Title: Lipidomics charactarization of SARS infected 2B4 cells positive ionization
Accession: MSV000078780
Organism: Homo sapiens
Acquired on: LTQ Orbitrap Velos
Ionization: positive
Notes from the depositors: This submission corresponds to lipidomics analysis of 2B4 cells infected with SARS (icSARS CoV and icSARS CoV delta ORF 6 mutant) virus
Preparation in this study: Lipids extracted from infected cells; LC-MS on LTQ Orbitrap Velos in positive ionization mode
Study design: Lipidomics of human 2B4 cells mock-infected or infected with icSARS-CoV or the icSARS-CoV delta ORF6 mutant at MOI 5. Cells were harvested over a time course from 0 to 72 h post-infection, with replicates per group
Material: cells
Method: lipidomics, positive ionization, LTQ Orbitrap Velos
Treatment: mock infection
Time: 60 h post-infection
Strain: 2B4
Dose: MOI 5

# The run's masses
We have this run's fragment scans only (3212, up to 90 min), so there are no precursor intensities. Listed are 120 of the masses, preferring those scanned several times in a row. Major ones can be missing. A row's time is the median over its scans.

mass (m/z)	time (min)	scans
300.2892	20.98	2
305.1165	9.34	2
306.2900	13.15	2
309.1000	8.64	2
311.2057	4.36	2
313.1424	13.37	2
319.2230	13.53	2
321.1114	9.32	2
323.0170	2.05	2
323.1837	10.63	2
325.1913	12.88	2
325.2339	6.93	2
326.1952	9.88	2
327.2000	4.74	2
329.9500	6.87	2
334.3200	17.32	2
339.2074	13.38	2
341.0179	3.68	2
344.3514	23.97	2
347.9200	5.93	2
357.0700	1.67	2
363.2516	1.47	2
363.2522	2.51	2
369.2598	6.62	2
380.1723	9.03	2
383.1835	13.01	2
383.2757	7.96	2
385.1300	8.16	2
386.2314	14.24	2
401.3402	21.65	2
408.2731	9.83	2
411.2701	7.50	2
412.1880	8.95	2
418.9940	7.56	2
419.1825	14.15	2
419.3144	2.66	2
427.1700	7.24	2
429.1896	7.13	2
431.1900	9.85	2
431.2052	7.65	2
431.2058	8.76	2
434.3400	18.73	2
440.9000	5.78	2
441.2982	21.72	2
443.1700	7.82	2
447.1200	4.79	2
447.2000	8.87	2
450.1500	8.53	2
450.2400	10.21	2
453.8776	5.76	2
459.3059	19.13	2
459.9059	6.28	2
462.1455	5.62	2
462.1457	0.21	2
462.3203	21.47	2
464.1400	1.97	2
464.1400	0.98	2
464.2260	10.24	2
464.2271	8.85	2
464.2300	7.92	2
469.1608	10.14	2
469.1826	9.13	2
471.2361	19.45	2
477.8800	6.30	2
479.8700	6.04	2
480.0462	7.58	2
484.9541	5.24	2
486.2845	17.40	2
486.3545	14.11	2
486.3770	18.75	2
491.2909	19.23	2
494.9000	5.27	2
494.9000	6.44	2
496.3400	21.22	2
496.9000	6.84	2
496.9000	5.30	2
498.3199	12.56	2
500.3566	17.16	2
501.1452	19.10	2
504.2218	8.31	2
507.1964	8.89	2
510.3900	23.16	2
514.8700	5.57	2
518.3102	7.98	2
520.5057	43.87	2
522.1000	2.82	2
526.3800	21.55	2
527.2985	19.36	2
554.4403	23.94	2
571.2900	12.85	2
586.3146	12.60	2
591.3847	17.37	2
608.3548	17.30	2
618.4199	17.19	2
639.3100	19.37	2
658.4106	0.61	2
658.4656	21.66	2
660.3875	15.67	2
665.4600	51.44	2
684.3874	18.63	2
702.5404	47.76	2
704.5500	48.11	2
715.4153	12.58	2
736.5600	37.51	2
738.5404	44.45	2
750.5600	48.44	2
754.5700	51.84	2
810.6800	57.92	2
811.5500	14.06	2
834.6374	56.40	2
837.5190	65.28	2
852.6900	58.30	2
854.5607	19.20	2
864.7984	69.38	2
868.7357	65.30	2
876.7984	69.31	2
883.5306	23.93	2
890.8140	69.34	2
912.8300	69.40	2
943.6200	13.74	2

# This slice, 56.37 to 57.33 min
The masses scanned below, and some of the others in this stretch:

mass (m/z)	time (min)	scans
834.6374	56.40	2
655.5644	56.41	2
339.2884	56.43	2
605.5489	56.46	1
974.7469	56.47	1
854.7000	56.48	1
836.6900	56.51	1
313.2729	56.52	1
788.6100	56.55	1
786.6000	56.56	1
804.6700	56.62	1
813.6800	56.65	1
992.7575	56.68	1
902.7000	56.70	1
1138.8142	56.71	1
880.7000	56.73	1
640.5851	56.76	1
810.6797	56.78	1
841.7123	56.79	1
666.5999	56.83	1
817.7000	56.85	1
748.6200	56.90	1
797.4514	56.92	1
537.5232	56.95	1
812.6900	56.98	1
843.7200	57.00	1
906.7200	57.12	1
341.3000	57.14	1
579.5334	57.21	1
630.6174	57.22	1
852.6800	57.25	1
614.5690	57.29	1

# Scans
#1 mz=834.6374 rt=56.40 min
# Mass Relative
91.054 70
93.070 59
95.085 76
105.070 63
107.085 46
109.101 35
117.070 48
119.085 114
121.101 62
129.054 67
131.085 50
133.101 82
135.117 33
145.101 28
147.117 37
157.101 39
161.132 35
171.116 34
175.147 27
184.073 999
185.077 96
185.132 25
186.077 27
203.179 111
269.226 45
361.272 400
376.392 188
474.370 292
The ion is C49H89NO7P+. Confidence 0.93. Class: Glycerophospholipids.
Peak formulas, by exact mass:
  91.054 C7H7+
  93.070 C7H9+
  95.085 C7H11+
  105.070 C8H9+
  107.085 C8H11+
  117.070 C9H9+
  119.085 C9H11+
  121.101 C9H13+
  129.054 C6H9O3+
  131.085 C10H11+
  133.101 C10H13+
  184.073 C5H15NO4P+
  203.179 C15H23+
  269.226 C20H29+
  361.272 C23H37O3+
  376.392 C26H50N+
  474.370 C26H53NO4P+

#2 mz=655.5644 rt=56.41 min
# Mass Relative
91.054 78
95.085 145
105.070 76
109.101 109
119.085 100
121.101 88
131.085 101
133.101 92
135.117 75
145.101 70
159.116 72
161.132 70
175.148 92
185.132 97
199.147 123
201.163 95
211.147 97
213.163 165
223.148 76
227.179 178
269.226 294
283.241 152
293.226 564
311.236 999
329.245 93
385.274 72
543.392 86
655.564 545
The ion is C43H75O4+. Confidence 0.99. Class: Glycerolipids.
Peak formulas, by exact mass:
  91.054 C7H7+
  95.085 C7H11+
  105.070 C8H9+
  109.101 C8H13+
  119.085 C9H11+
  121.101 C9H13+
  131.085 C10H11+
  133.101 C10H13+
  135.117 C10H15+
  145.101 C11H13+
  159.116 C12H15+
  161.132 C12H17+
  175.148 C13H19+
  185.132 C14H17+
  199.147 C15H19+
  201.163 C15H21+
  211.147 C16H19+
  213.163 C16H21+
  223.148 C17H19+
  227.179 C17H23+
  269.226 C20H29+
  283.241 C21H31+
  293.226 C22H29+
  311.236 C22H31O+
  329.245 C22H33O2+
  385.274 C25H37O3+
  655.564 C43H75O4+ precursor

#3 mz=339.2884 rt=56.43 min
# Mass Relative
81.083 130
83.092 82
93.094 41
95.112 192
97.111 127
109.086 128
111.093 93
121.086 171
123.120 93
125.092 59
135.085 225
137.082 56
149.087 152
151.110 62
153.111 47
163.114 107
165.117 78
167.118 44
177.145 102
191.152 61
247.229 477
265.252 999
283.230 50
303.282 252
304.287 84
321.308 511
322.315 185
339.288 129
Ion formula probably C21H39O3+. Much of the strong signal is not assigned to this ion.

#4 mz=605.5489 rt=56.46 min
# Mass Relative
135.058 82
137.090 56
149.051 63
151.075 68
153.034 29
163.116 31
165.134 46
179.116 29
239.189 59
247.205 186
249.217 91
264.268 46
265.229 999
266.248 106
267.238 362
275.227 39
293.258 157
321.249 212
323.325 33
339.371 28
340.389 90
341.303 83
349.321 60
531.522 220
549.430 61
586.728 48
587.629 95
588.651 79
Ion formula probably C39H73O4+. This scan alone may not settle the call.

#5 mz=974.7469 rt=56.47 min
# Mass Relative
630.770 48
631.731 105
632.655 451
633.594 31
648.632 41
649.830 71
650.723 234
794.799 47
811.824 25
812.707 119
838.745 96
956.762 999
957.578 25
Ion formula probably C54H104NO13+. This scan alone may not settle the call. Much of the strong signal is not assigned to this ion.

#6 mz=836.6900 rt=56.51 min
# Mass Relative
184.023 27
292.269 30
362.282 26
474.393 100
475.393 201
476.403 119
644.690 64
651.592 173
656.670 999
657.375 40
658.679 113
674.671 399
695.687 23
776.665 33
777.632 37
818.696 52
Tentatively the lipid HexCer 44:3;O2 (C50H93NO8, [M+H]+). This scan alone may not settle the call. Confidence 0.59.
Peak formulas, by exact mass:
  474.393 C30H52NO3+
  651.592 C41H79O5+
  656.670 C45H86NO+
  658.679 C45H88NO+

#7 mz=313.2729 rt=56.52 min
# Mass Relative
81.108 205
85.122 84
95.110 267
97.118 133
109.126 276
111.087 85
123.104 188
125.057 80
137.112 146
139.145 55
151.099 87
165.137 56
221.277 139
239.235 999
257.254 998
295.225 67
Ion formula probably C19H37O3+. This scan alone may not settle the call. Much of the strong signal is not assigned to this ion.

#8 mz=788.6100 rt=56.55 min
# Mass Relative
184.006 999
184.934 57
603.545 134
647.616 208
Ion formula probably C44H87NO8P+. This scan alone may not settle the call. Confidence 0.60.
Peak formulas, by exact mass:
  647.616 C39H84O4P+

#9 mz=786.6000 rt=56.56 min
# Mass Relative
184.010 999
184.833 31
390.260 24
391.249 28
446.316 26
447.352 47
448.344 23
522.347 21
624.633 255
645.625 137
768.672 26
Ion formula probably C44H85NO8P+. This scan alone may not settle the call.

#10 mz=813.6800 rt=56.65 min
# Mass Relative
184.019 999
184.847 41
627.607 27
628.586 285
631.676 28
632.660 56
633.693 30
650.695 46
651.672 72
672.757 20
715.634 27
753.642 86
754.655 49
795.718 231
Ion formula probably C47H94N2O6P+. This scan alone may not settle the call.

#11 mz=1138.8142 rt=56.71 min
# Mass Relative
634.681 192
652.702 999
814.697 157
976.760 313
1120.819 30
C60H116NO18+; most likely C60H115NO18 as [M+H]+. No structure assigned. This scan alone may not settle the call. Confidence 0.74.
Possible structures for C60H115NO18 [M+H]+ (probability):
  Gb3Cer d18:0/24:0, CCCCCCCCCCCCCCCCCCCCCCCC(=O)NC(COC1OC(CO)C(OC2OC(CO)C(OC3OC(CO)C(O)C(O)C3O)C(O)C2O)C(O)C1O)C(O)CCCCCCCCCCCCCCC: 0.12
  iGb3Cer d18:0/24:0, CCCCCCCCCCCCCCCCCCCCCCCC(=O)NC(COC1OC(CO)C(OC2OC(CO)C(O)C(OC3OC(CO)C(O)C(O)C3O)C2O)C(O)C1O)C(O)CCCCCCCCCCCCCCC: 0.05
  none of these: 0.83
Peak formulas, by exact mass:
  634.681 C43H88NO+
  652.702 C43H90NO2+
  976.760 C54H106NO13+

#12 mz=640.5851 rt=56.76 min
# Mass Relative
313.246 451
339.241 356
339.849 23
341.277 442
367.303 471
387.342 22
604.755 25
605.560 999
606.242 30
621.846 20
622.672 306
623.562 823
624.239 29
The ion is C39H78NO5+. This scan alone may not settle the call. Much of the strong signal is not assigned to this ion.

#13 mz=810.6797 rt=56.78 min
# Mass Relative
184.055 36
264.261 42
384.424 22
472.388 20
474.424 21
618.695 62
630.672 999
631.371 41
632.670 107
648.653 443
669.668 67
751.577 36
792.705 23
Tentatively the lipid HexCer 42:2;O2 (C48H91NO8, [M+H]+). This scan alone may not settle the call. Confidence 0.64.
Peak formulas, by exact mass:
  618.695 C43H88N+
  632.670 C43H86NO+
  669.668 C43H89O4+

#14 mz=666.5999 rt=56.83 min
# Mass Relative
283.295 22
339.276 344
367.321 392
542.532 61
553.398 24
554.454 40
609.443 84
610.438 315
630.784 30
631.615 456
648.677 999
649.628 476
Ion formula probably C41H80NO5+. Much of the strong signal is not assigned to this ion.

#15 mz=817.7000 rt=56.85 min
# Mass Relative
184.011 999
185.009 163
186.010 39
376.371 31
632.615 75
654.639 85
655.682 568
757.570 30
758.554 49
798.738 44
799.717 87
Ion formula probably C47H96N2O6P+. The selected precursor is its M+2 isotope peak.

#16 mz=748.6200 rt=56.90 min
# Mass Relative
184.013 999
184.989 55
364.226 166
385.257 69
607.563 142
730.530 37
Ion formula probably C42H87NO7P+. This scan alone may not settle the call. Confidence 0.81.

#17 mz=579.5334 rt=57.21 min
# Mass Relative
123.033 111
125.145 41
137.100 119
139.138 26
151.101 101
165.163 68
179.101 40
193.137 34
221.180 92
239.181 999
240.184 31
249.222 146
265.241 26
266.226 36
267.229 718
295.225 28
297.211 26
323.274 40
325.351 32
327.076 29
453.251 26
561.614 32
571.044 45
Ion formula probably C37H71O4+.
Peak formulas, by exact mass:
  165.163 C12H21+
  239.181 C18H23+
  249.222 C17H29O+
  267.229 C17H31O2+

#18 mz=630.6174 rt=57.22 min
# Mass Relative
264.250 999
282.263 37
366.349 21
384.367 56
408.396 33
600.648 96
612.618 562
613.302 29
Ion formula probably C42H80NO2+. This scan alone may not settle the call. Much of the strong signal is not assigned to this ion.

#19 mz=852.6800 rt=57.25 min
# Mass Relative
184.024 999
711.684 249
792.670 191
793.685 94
Ion formula probably C50H95NO7P+. This scan alone may not settle the call.

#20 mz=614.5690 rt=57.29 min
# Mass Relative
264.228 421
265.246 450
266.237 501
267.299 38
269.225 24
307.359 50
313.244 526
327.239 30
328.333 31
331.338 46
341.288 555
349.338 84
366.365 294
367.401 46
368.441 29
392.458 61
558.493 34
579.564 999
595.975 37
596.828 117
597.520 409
Ion formula probably C37H76NO5+. This scan alone may not settle the call.

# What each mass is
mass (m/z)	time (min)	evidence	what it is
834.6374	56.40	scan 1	C49H89NO7P+
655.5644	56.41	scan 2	C43H75O4+
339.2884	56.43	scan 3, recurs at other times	tentatively C21H39O3+ (the spectrum may be mixed) (perhaps background, or a peak's tail)
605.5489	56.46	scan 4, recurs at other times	tentatively C39H73O4+ (perhaps background, or a peak's tail)
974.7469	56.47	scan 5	tentatively C54H104NO13+ (the spectrum may be mixed)
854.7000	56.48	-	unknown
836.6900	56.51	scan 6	tentatively HexCer 44:3;O2, C50H93NO8 [M+H]+
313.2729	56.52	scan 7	tentatively C19H37O3+ (the spectrum may be mixed)
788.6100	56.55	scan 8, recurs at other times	tentatively C44H87NO8P+ (perhaps background, or a peak's tail)
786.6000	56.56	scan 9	tentatively C44H85NO8P+
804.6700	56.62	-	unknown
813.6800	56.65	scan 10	tentatively C47H94N2O6P+
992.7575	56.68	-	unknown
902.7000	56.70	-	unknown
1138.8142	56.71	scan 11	probably C60H115NO18 [M+H]+
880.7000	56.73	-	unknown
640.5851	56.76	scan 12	probably C39H78NO5+ (the spectrum may be mixed)
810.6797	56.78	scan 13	tentatively HexCer 42:2;O2, C48H91NO8 [M+H]+
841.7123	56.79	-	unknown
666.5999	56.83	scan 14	tentatively C41H80NO5+ (the spectrum may be mixed)
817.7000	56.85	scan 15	perhaps an isotope peak of C47H96N2O6P+
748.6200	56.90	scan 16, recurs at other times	tentatively C42H87NO7P+ (perhaps background, or a peak's tail)
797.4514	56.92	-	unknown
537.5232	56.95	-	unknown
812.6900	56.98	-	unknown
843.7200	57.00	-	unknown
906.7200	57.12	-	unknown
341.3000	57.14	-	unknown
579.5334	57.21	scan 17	tentatively C37H71O4+
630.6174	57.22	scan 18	tentatively C42H80NO2+ (the spectrum may be mixed)
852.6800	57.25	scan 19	tentatively C50H95NO7P+
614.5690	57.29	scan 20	tentatively C37H76NO5+